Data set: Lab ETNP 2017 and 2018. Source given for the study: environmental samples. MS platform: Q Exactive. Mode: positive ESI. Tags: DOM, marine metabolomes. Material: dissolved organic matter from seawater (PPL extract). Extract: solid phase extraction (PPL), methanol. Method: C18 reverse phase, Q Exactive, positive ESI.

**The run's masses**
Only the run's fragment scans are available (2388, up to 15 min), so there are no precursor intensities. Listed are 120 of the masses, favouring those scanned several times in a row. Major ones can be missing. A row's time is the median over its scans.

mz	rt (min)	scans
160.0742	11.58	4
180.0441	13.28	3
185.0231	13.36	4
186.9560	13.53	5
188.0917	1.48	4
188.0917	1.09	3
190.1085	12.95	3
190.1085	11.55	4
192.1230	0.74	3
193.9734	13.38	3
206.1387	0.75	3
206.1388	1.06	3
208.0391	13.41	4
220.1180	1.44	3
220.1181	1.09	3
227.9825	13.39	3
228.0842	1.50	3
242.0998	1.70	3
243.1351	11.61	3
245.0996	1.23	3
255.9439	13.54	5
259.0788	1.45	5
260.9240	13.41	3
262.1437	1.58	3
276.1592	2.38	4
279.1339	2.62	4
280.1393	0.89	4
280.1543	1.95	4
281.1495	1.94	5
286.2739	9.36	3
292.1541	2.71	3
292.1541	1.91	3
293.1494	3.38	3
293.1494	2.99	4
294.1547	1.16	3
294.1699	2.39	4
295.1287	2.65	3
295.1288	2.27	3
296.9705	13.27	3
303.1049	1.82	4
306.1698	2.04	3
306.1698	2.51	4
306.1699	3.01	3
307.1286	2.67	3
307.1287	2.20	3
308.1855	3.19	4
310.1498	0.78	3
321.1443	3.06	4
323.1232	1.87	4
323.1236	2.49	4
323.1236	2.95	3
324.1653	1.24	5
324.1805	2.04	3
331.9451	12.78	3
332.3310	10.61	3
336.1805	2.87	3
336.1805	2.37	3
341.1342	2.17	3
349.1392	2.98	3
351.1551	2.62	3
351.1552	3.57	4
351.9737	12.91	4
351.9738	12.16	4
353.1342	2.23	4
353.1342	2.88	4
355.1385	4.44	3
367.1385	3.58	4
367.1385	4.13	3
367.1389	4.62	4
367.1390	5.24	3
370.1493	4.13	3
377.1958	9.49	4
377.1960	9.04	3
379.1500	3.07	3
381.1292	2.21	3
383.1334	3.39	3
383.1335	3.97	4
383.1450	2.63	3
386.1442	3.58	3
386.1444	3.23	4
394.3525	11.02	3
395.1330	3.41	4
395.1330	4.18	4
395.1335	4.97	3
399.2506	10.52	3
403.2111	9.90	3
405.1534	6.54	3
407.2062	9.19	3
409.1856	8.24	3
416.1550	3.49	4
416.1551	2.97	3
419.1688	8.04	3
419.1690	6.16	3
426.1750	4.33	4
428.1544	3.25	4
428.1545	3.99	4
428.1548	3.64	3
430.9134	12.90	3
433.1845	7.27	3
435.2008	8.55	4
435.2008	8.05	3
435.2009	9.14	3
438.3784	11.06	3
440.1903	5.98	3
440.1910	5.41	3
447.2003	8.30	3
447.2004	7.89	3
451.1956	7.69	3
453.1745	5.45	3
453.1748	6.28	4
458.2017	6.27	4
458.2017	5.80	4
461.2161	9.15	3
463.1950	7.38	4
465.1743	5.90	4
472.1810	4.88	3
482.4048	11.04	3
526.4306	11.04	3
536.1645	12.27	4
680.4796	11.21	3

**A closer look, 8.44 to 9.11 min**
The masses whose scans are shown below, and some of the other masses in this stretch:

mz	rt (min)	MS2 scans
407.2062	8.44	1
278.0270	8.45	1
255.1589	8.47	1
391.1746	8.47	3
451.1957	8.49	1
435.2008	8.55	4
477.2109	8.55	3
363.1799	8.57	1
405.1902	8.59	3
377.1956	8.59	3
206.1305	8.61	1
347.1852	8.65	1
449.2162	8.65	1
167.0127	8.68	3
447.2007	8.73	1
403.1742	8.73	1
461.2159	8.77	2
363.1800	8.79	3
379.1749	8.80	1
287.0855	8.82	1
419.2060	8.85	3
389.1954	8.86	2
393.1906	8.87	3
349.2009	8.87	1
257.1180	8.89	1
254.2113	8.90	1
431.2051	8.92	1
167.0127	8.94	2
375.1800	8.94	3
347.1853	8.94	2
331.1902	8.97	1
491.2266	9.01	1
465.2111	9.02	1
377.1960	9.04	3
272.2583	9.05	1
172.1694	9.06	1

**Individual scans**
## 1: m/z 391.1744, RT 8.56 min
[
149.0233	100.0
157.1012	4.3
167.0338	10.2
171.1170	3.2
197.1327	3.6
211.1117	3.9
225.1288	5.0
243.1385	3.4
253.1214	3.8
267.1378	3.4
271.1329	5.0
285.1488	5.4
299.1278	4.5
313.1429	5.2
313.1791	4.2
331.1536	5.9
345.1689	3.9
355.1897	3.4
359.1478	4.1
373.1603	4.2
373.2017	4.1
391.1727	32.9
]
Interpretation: Likely formula C21H26O7 ([M+H]+, ion C21H27O7+). Estimated probability 0.79.
Fragment ions: 149.0233 = C8H5O3+; 157.1012 = C12H13+; 167.0338 = C8H7O4+; 271.1329 = C17H19O3+; 285.1488 = C18H21O3+; 299.1278 = C18H19O4+; 313.1429 = C19H21O4+; 313.1791 = C20H25O3+; 331.1536 = C19H23O5+; 391.1727 = precursor

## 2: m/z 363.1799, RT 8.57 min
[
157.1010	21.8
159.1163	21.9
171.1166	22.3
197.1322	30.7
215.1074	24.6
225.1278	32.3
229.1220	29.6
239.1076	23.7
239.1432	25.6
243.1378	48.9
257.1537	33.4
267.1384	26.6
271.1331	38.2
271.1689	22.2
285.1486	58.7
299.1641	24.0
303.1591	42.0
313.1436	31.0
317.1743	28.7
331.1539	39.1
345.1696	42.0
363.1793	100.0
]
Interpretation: Likely formula C20H26O6 ([M+H]+, ion C20H27O6+). Estimated probability 0.91.
Fragment ions: 157.1010 = C12H13+; 159.1163 = C12H15+; 171.1166 = C13H15+; 197.1322 = C15H17+; 215.1074 = C14H15O2+; 225.1278 = C16H17O+; 229.1220 = C15H17O2+; 239.1432 = C17H19O+; 243.1378 = C16H19O2+; 257.1537 = C17H21O2+; 267.1384 = C18H19O2+; 271.1331 = C17H19O3+; 271.1689 = C18H23O2+; 285.1486 = C18H21O3+; 299.1641 = C19H23O3+; 303.1591 = C18H23O4+; 313.1436 = C19H21O4+; 317.1743 = C19H25O4+; 331.1539 = C19H23O5+; 345.1696 = C20H25O5+; 363.1793 = precursor

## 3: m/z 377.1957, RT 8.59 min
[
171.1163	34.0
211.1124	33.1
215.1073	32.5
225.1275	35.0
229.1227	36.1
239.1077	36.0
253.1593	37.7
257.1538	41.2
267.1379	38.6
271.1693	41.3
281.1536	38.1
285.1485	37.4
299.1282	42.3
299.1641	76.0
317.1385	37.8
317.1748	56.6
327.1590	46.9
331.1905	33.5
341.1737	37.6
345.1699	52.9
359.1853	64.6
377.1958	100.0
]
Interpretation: Likely formula C21H28O6 ([M+H]+, ion C21H29O6+). Estimated probability 0.87.
Fragment ions: 171.1163 = C13H15+; 211.1124 = C15H15O+; 215.1073 = C14H15O2+; 225.1275 = C16H17O+; 229.1227 = C15H17O2+; 253.1593 = C18H21O+; 257.1538 = C17H21O2+; 267.1379 = C18H19O2+; 271.1693 = C18H23O2+; 281.1536 = C19H21O2+; 285.1485 = C18H21O3+; 299.1282 = C18H19O4+; 299.1641 = C19H23O3+; 317.1385 = C18H21O5+; 317.1748 = C19H25O4+; 327.1590 = C20H23O4+; 331.1905 = C20H27O4+; 345.1699 = C20H25O5+; 359.1853 = C21H27O5+; 377.1958 = precursor

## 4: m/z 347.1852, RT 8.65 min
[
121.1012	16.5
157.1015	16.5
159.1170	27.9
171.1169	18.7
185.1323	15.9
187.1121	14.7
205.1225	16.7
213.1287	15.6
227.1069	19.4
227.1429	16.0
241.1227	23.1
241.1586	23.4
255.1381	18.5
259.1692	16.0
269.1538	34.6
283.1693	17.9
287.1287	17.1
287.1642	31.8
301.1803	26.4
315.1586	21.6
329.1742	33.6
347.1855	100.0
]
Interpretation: The ion is C20H27O5+. Estimated probability 1.00.
Fragment ions: 121.1012 = C9H13+; 157.1015 = C12H13+; 159.1170 = C12H15+; 171.1169 = C13H15+; 185.1323 = C14H17+; 187.1121 = C13H15O+; 205.1225 = C13H17O2+; 227.1069 = C15H15O2+; 227.1429 = C16H19O+; 241.1227 = C16H17O2+; 241.1586 = C17H21O+; 255.1381 = C17H19O2+; 259.1692 = C17H23O2+; 269.1538 = C18H21O2+; 283.1693 = C19H23O2+; 287.1287 = C17H19O4+; 287.1642 = C18H23O3+; 301.1803 = C19H25O3+; 315.1586 = C19H23O4+; 329.1742 = C20H25O4+; 347.1855 = precursor

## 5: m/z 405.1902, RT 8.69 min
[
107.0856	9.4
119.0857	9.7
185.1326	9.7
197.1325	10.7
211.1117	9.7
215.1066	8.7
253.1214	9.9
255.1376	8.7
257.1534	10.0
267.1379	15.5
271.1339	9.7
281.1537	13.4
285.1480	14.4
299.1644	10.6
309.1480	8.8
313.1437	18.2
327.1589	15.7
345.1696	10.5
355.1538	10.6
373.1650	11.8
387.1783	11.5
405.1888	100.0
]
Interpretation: The ion is C22H29O7+. Estimated probability 1.00.
Fragment ions: 107.0856 = C8H11+; 119.0857 = C9H11+; 185.1326 = C14H17+; 197.1325 = C15H17+; 211.1117 = C15H15O+; 215.1066 = C14H15O2+; 253.1214 = C17H17O2+; 255.1376 = C17H19O2+; 257.1534 = C17H21O2+; 267.1379 = C18H19O2+; 281.1537 = C19H21O2+; 285.1480 = C18H21O3+; 299.1644 = C19H23O3+; 309.1480 = C20H21O3+; 313.1437 = C19H21O4+; 327.1589 = C20H23O4+; 345.1696 = C20H25O5+; 355.1538 = C21H23O5+; 373.1650 = C21H25O6+; 405.1888 = precursor

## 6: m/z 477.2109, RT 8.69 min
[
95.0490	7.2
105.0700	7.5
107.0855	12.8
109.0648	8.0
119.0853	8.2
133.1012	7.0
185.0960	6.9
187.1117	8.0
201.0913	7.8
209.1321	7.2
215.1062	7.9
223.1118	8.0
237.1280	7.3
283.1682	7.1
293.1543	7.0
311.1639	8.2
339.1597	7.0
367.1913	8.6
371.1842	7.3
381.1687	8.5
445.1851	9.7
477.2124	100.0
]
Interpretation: Ion formula probably C25H33O9+. Estimated probability 0.57.
Fragment ions: 95.0490 = C6H7O+; 105.0700 = C8H9+; 107.0855 = C8H11+; 109.0648 = C7H9O+; 119.0853 = C9H11+; 133.1012 = C10H13+; 185.0960 = C13H13O+; 187.1117 = C13H15O+; 201.0913 = C13H13O2+; 209.1321 = C16H17+; 215.1062 = C14H15O2+; 223.1118 = C16H15O+; 237.1280 = C17H17O+; 293.1543 = C20H21O2+; 311.1639 = C20H23O3+; 339.1597 = C21H23O4+; 367.1913 = C23H27O4+; 371.1842 = C22H27O5+; 381.1687 = C23H25O5+; 445.1851 = C24H29O8+; 477.2124 = precursor

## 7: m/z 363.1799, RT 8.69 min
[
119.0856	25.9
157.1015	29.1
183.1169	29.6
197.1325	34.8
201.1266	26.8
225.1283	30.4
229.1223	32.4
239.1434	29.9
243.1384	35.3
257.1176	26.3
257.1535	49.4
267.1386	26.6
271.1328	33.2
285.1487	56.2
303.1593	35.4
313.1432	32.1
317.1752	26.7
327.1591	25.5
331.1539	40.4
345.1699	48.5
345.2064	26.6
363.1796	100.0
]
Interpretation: Likely formula C20H26O6 ([M+H]+, ion C20H27O6+). Estimated probability 0.89.
Fragment ions: 119.0856 = C9H11+; 157.1015 = C12H13+; 183.1169 = C14H15+; 197.1325 = C15H17+; 201.1266 = C14H17O+; 225.1283 = C16H17O+; 229.1223 = C15H17O2+; 239.1434 = C17H19O+; 243.1384 = C16H19O2+; 257.1176 = C16H17O3+; 257.1535 = C17H21O2+; 267.1386 = C18H19O2+; 271.1328 = C17H19O3+; 285.1487 = C18H21O3+; 303.1593 = C18H23O4+; 313.1432 = C19H21O4+; 317.1752 = C19H25O4+; 327.1591 = C20H23O4+; 331.1539 = C19H23O5+; 345.1699 = C20H25O5+; 363.1796 = precursor

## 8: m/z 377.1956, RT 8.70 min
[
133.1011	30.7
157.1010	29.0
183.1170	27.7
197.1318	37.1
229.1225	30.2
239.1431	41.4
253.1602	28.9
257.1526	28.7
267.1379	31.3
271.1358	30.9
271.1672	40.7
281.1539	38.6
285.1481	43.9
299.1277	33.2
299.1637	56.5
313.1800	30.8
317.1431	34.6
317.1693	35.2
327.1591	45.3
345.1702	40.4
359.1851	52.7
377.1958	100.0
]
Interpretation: Likely formula C21H28O6 ([M+H]+, ion C21H29O6+). Estimated probability 0.84. Likely class: Prenol lipids.
Fragment ions: 133.1011 = C10H13+; 157.1010 = C12H13+; 183.1170 = C14H15+; 197.1318 = C15H17+; 229.1225 = C15H17O2+; 239.1431 = C17H19O+; 267.1379 = C18H19O2+; 281.1539 = C19H21O2+; 285.1481 = C18H21O3+; 299.1277 = C18H19O4+; 299.1637 = C19H23O3+; 313.1800 = C20H25O3+; 327.1591 = C20H23O4+; 345.1702 = C20H25O5+; 359.1851 = C21H27O5+; 377.1958 = precursor

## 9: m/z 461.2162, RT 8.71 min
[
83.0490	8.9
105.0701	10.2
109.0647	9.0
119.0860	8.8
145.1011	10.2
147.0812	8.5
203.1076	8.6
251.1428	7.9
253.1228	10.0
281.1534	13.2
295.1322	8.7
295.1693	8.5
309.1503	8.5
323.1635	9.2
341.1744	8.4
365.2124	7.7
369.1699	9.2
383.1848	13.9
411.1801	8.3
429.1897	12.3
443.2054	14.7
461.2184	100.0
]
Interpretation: Ion formula probably C25H33O8+. Estimated probability 0.87.
Fragment ions: 83.0490 = C5H7O+; 105.0701 = C8H9+; 109.0647 = C7H9O+; 119.0860 = C9H11+; 145.1011 = C11H13+; 147.0812 = C10H11O+; 203.1076 = C13H15O2+; 251.1428 = C18H19O+; 253.1228 = C17H17O2+; 281.1534 = C19H21O2+; 295.1322 = C19H19O3+; 295.1693 = C20H23O2+; 323.1635 = C21H23O3+; 341.1744 = C21H25O4+; 369.1699 = C22H25O5+; 383.1848 = C23H27O5+; 411.1801 = C24H27O6+; 429.1897 = C24H29O7+; 443.2054 = C25H31O7+; 461.2184 = precursor

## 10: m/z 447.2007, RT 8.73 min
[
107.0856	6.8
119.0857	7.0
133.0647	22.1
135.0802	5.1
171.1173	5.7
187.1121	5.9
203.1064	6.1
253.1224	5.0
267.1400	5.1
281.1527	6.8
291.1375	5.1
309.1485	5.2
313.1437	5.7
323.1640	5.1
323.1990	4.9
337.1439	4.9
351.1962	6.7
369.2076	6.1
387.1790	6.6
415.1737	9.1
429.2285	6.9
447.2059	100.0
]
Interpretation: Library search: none. Formula: undetermined. Mass differences fit CH4O to 415.1737, C2H4O2 to 387.1790. By mass alone: 171.1173 C13H15+, 135.0802 C9H11O+, 119.0857 C9H11+, 107.0856 C8H11+.

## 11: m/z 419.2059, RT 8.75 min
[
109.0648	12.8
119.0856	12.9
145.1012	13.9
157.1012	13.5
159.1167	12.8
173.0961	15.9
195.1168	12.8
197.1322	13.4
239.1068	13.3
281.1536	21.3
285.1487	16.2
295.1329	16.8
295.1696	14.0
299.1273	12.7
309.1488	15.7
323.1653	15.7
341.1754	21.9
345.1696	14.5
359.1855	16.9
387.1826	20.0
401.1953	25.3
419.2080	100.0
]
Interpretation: The ion is C23H31O7+. Estimated probability 1.00. Likely class: Prenol lipids.
Fragment ions: 109.0648 = C7H9O+; 119.0856 = C9H11+; 145.1012 = C11H13+; 157.1012 = C12H13+; 159.1167 = C12H15+; 173.0961 = C12H13O+; 195.1168 = C15H15+; 197.1322 = C15H17+; 239.1068 = C16H15O2+; 281.1536 = C19H21O2+; 285.1487 = C18H21O3+; 295.1696 = C20H23O2+; 299.1273 = C18H19O4+; 309.1488 = C20H21O3+; 341.1754 = C21H25O4+; 345.1696 = C20H25O5+; 359.1855 = C21H27O5+; 401.1953 = C23H29O6+; 419.2080 = precursor

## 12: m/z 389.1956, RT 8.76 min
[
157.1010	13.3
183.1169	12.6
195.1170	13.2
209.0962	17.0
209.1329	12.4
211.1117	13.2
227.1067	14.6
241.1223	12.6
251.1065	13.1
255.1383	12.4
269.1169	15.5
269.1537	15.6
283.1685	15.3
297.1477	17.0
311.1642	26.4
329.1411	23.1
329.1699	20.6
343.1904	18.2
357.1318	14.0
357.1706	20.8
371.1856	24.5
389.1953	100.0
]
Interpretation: Likely formula C22H28O6 ([M+H]+, ion C22H29O6+). Estimated probability 0.71.
Candidates for C22H28O6 [M+H]+, with the chance of each: 35% Quassin, COC1=CC(C)C2CC3OC(=O)CC4C(C)=C(OC)C(=O)C(C2(C)C1=O)C34C; 65% not listed
Fragment ions: 157.1010 = C12H13+; 183.1169 = C14H15+; 195.1170 = C15H15+; 209.0962 = C15H13O+; 209.1329 = C16H17+; 211.1117 = C15H15O+; 227.1067 = C15H15O2+; 241.1223 = C16H17O2+; 255.1383 = C17H19O2+; 269.1169 = C17H17O3+; 269.1537 = C18H21O2+; 283.1685 = C19H23O2+; 297.1477 = C19H21O3+; 311.1642 = C20H23O3+; 343.1904 = C21H27O4+; 357.1706 = C21H25O5+; 371.1856 = C22H27O5+; 389.1953 = precursor

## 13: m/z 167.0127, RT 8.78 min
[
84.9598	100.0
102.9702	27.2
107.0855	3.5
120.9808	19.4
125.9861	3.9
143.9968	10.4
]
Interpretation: Likely inorganic or metal-containing ion. Estimated probability 0.80.

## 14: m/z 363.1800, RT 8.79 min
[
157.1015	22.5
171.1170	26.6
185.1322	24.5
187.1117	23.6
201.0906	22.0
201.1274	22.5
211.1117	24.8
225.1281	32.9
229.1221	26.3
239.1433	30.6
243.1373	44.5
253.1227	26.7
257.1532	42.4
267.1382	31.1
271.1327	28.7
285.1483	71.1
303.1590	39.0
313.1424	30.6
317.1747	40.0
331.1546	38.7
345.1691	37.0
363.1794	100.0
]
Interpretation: Likely formula C20H26O6 ([M+H]+, ion C20H27O6+). Estimated probability 0.90.
Fragment ions: 157.1015 = C12H13+; 171.1170 = C13H15+; 185.1322 = C14H17+; 187.1117 = C13H15O+; 201.0906 = C13H13O2+; 201.1274 = C14H17O+; 211.1117 = C15H15O+; 225.1281 = C16H17O+; 229.1221 = C15H17O2+; 239.1433 = C17H19O+; 243.1373 = C16H19O2+; 253.1227 = C17H17O2+; 257.1532 = C17H21O2+; 267.1382 = C18H19O2+; 271.1327 = C17H19O3+; 285.1483 = C18H21O3+; 303.1590 = C18H23O4+; 317.1747 = C19H25O4+; 331.1546 = C19H23O5+; 345.1691 = C20H25O5+; 363.1794 = precursor

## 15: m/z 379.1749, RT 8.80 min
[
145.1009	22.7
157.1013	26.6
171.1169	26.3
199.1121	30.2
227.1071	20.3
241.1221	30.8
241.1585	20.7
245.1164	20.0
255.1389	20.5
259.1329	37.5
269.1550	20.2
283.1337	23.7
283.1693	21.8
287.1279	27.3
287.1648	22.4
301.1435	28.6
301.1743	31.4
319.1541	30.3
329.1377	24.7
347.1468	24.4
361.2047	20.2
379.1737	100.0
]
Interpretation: Likely formula C20H26O7 ([M+H]+, ion C20H27O7+). Estimated probability 0.71.
Candidates for C20H26O7 [M+H]+, with the chance of each: 14% COC(=O)CC1OC(=O)C=C2C3(C)CCCC(C)(C(C)=O)C3C(O)C3OC213; 12% COC(=O)C=CC12OC1C(O)C1C(C)(C(C)=O)CCCC1(C)C2=CC(=O)O; 5% COC1C2OC(=O)C(C2C(C)C)C2C3OC3C3(CC(C(C)=O)C(=O)O3)C12C (in silico); 69% not listed
Fragment ions: 145.1009 = C11H13+; 157.1013 = C12H13+; 171.1169 = C13H15+; 199.1121 = C14H15O+; 227.1071 = C15H15O2+; 241.1221 = C16H17O2+; 241.1585 = C17H21O+; 245.1164 = C15H17O3+; 255.1389 = C17H19O2+; 259.1329 = C16H19O3+; 283.1337 = C18H19O3+; 283.1693 = C19H23O2+; 287.1279 = C17H19O4+; 287.1648 = C18H23O3+; 301.1435 = C18H21O4+; 319.1541 = C18H23O5+; 329.1377 = C19H21O5+; 379.1737 = precursor

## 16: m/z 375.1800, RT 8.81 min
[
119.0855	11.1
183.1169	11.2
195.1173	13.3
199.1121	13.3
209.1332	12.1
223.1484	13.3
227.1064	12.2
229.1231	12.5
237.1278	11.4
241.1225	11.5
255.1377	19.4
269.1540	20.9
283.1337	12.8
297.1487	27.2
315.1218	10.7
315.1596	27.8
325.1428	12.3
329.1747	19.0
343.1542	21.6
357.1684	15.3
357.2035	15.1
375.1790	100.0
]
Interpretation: The ion is C21H27O6+. Estimated probability 1.00.
Fragment ions: 119.0855 = C9H11+; 183.1169 = C14H15+; 195.1173 = C15H15+; 199.1121 = C14H15O+; 209.1332 = C16H17+; 223.1484 = C17H19+; 227.1064 = C15H15O2+; 229.1231 = C15H17O2+; 237.1278 = C17H17O+; 241.1225 = C16H17O2+; 255.1377 = C17H19O2+; 269.1540 = C18H21O2+; 283.1337 = C18H19O3+; 297.1487 = C19H21O3+; 315.1218 = C18H19O5+; 315.1596 = C19H23O4+; 325.1428 = C20H21O4+; 329.1747 = C20H25O4+; 343.1542 = C20H23O5+; 375.1790 = precursor

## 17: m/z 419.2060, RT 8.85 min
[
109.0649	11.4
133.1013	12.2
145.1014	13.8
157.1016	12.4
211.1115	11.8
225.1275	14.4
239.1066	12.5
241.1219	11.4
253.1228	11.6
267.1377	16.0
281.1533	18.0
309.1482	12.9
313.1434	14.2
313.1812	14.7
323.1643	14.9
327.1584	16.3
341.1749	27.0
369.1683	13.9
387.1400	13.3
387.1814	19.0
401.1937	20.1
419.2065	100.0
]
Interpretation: The ion is C23H31O7+. Estimated probability 0.99. Likely class: Prenol lipids.
Fragment ions: 109.0649 = C7H9O+; 133.1013 = C10H13+; 145.1014 = C11H13+; 157.1016 = C12H13+; 211.1115 = C15H15O+; 225.1275 = C16H17O+; 239.1066 = C16H15O2+; 241.1219 = C16H17O2+; 253.1228 = C17H17O2+; 267.1377 = C18H19O2+; 281.1533 = C19H21O2+; 309.1482 = C20H21O3+; 313.1434 = C19H21O4+; 323.1643 = C21H23O3+; 327.1584 = C20H23O4+; 341.1749 = C21H25O4+; 419.2065 = precursor

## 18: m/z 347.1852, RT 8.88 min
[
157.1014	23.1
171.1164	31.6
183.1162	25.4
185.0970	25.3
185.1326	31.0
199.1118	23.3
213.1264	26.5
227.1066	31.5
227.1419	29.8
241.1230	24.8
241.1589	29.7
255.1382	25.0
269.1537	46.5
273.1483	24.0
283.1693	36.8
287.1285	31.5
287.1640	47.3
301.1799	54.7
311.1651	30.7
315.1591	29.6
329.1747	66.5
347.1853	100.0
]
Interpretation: The ion is C20H27O5+. Estimated probability 1.00.
Fragment ions: 157.1014 = C12H13+; 171.1164 = C13H15+; 183.1162 = C14H15+; 185.0970 = C13H13O+; 185.1326 = C14H17+; 199.1118 = C14H15O+; 227.1066 = C15H15O2+; 241.1230 = C16H17O2+; 241.1589 = C17H21O+; 255.1382 = C17H19O2+; 269.1537 = C18H21O2+; 273.1483 = C17H21O3+; 283.1693 = C19H23O2+; 287.1285 = C17H19O4+; 287.1640 = C18H23O3+; 301.1799 = C19H25O3+; 311.1651 = C20H23O3+; 315.1591 = C19H23O4+; 329.1747 = C20H25O4+; 347.1853 = precursor

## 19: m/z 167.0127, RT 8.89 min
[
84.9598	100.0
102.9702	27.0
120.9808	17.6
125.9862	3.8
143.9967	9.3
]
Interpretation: Likely inorganic or metal-containing ion. Estimated probability 0.80.

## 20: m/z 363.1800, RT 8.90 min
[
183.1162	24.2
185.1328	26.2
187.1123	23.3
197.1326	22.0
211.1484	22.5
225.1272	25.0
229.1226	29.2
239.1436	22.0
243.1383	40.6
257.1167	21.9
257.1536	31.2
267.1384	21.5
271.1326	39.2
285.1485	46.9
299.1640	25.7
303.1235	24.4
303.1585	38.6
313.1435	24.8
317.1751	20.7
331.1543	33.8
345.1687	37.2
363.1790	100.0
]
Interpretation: Likely formula C20H26O6 ([M+H]+, ion C20H27O6+). Estimated probability 0.90.
Fragment ions: 183.1162 = C14H15+; 185.1328 = C14H17+; 187.1123 = C13H15O+; 197.1326 = C15H17+; 211.1484 = C16H19+; 225.1272 = C16H17O+; 229.1226 = C15H17O2+; 239.1436 = C17H19O+; 243.1383 = C16H19O2+; 257.1167 = C16H17O3+; 257.1536 = C17H21O2+; 267.1384 = C18H19O2+; 271.1326 = C17H19O3+; 285.1485 = C18H21O3+; 299.1640 = C19H23O3+; 303.1235 = C17H19O5+; 303.1585 = C18H23O4+; 313.1435 = C19H21O4+; 317.1751 = C19H25O4+; 331.1543 = C19H23O5+; 345.1687 = C20H25O5+; 363.1790 = precursor

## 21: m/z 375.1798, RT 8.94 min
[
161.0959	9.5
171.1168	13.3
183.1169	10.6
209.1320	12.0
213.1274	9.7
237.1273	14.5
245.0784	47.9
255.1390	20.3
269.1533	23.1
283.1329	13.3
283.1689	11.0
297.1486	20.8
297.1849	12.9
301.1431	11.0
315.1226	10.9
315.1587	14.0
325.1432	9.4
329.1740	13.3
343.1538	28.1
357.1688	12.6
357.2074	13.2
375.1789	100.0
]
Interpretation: The ion is C21H27O6+. Estimated probability 0.94.
Fragment ions: 161.0959 = C11H13O+; 171.1168 = C13H15+; 183.1169 = C14H15+; 209.1320 = C16H17+; 213.1274 = C15H17O+; 237.1273 = C17H17O+; 269.1533 = C18H21O2+; 283.1329 = C18H19O3+; 283.1689 = C19H23O2+; 297.1486 = C19H21O3+; 297.1849 = C20H25O2+; 301.1431 = C18H21O4+; 315.1226 = C18H19O5+; 315.1587 = C19H23O4+; 325.1432 = C20H21O4+; 329.1740 = C20H25O4+; 343.1538 = C20H23O5+; 357.1688 = C21H25O5+; 375.1789 = precursor

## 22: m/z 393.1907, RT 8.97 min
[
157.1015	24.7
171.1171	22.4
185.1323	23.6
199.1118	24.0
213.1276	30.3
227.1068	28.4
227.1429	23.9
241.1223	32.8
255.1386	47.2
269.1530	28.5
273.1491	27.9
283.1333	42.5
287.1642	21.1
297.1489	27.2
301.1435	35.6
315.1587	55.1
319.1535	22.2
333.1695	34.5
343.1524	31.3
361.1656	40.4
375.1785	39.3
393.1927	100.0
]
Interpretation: Likely formula C21H28O7 ([M+H]+, ion C21H29O7+). Estimated probability 0.86.
Fragment ions: 157.1015 = C12H13+; 171.1171 = C13H15+; 185.1323 = C14H17+; 199.1118 = C14H15O+; 213.1276 = C15H17O+; 227.1068 = C15H15O2+; 227.1429 = C16H19O+; 241.1223 = C16H17O2+; 255.1386 = C17H19O2+; 269.1530 = C18H21O2+; 273.1491 = C17H21O3+; 283.1333 = C18H19O3+; 287.1642 = C18H23O3+; 297.1489 = C19H21O3+; 301.1435 = C18H21O4+; 315.1587 = C19H23O4+; 319.1535 = C18H23O5+; 333.1695 = C19H25O5+; 361.1656 = C20H25O6+; 393.1927 = precursor

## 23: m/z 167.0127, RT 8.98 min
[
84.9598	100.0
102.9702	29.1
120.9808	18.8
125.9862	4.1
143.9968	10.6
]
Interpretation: Likely inorganic or metal-containing ion. Estimated probability 0.80.

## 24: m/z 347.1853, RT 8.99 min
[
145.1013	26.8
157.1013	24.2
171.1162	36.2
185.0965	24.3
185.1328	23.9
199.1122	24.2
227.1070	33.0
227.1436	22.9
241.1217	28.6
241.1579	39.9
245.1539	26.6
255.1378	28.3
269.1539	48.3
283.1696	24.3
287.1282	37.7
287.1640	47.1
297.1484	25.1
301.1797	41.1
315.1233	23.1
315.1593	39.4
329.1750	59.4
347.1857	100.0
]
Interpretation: The ion is C20H27O5+. Estimated probability 0.99.
Fragment ions: 145.1013 = C11H13+; 157.1013 = C12H13+; 171.1162 = C13H15+; 185.0965 = C13H13O+; 185.1328 = C14H17+; 199.1122 = C14H15O+; 227.1070 = C15H15O2+; 227.1436 = C16H19O+; 241.1217 = C16H17O2+; 241.1579 = C17H21O+; 245.1539 = C16H21O2+; 255.1378 = C17H19O2+; 269.1539 = C18H21O2+; 283.1696 = C19H23O2+; 287.1282 = C17H19O4+; 287.1640 = C18H23O3+; 297.1484 = C19H21O3+; 301.1797 = C19H25O3+; 315.1593 = C19H23O4+; 329.1750 = C20H25O4+; 347.1857 = precursor

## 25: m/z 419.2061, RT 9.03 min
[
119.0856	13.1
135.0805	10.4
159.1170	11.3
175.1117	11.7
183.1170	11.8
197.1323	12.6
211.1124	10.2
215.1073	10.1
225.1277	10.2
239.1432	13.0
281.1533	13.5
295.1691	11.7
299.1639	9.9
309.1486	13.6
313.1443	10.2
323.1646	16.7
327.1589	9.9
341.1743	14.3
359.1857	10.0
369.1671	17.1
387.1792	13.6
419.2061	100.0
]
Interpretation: The ion is C23H31O7+. Estimated probability 0.96.
Fragment ions: 119.0856 = C9H11+; 135.0805 = C9H11O+; 159.1170 = C12H15+; 175.1117 = C12H15O+; 183.1170 = C14H15+; 197.1323 = C15H17+; 211.1124 = C15H15O+; 215.1073 = C14H15O2+; 225.1277 = C16H17O+; 239.1432 = C17H19O+; 281.1533 = C19H21O2+; 295.1691 = C20H23O2+; 299.1639 = C19H23O3+; 309.1486 = C20H21O3+; 313.1443 = C19H21O4+; 323.1646 = C21H23O3+; 327.1589 = C20H23O4+; 341.1743 = C21H25O4+; 359.1857 = C21H27O5+; 387.1792 = C22H27O6+; 419.2061 = precursor

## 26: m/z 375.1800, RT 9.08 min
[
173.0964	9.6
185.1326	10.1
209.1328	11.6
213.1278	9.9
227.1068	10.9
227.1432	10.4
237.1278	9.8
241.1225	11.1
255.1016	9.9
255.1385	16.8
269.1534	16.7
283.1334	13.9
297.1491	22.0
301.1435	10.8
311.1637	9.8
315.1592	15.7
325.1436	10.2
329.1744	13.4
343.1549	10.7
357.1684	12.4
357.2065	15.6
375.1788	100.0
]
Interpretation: The ion is C21H27O6+. Estimated probability 1.00.
Fragment ions: 173.0964 = C12H13O+; 185.1326 = C14H17+; 209.1328 = C16H17+; 213.1278 = C15H17O+; 227.1068 = C15H15O2+; 227.1432 = C16H19O+; 237.1278 = C17H17O+; 241.1225 = C16H17O2+; 255.1016 = C16H15O3+; 255.1385 = C17H19O2+; 269.1534 = C18H21O2+; 283.1334 = C18H19O3+; 297.1491 = C19H21O3+; 301.1435 = C18H21O4+; 311.1637 = C20H23O3+; 315.1592 = C19H23O4+; 325.1436 = C20H21O4+; 329.1744 = C20H25O4+; 343.1549 = C20H23O5+; 375.1788 = precursor

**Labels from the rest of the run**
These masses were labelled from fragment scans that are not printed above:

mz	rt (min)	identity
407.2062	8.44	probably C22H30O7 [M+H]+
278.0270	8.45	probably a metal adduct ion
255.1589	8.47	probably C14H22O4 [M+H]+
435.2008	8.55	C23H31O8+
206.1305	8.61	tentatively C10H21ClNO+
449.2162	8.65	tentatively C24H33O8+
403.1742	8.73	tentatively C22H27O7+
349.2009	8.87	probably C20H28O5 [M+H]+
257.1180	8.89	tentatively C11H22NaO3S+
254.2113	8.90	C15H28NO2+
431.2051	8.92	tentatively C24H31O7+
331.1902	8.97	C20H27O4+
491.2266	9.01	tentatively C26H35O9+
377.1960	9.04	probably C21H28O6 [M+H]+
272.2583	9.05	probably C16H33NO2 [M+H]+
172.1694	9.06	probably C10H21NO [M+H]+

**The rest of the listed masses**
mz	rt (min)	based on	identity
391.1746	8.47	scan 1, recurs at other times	probably C21H26O7 [M+H]+ (perhaps background, or a peak's tail)
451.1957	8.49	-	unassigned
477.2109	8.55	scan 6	tentatively C25H33O9+
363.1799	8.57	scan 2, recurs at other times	probably C20H26O6 [M+H]+ (perhaps background, or a peak's tail)
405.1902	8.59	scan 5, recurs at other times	C22H29O7+ (perhaps background, or a peak's tail)
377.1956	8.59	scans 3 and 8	probably C21H28O6 [M+H]+
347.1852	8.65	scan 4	C20H27O5+
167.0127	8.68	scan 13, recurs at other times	probably an inorganic or metal-containing ion (perhaps background, or a peak's tail)
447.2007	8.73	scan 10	unassigned
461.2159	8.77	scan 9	tentatively C25H33O8+
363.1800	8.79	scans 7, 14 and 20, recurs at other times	probably C20H26O6 [M+H]+ (perhaps background, or a peak's tail)
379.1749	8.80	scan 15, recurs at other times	probably C20H26O7 [M+H]+ (perhaps background, or a peak's tail)
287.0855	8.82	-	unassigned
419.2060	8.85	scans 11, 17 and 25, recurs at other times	C23H31O7+ (perhaps background, or a peak's tail)
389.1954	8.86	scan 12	probably C22H28O6 [M+H]+
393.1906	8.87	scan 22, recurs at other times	probably C21H28O7 [M+H]+ (perhaps background, or a peak's tail)
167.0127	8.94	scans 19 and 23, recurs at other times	probably an inorganic or metal-containing ion (perhaps background, or a peak's tail)
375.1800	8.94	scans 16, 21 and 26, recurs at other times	C21H27O6+ (perhaps background, or a peak's tail)
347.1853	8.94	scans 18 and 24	C20H27O5+
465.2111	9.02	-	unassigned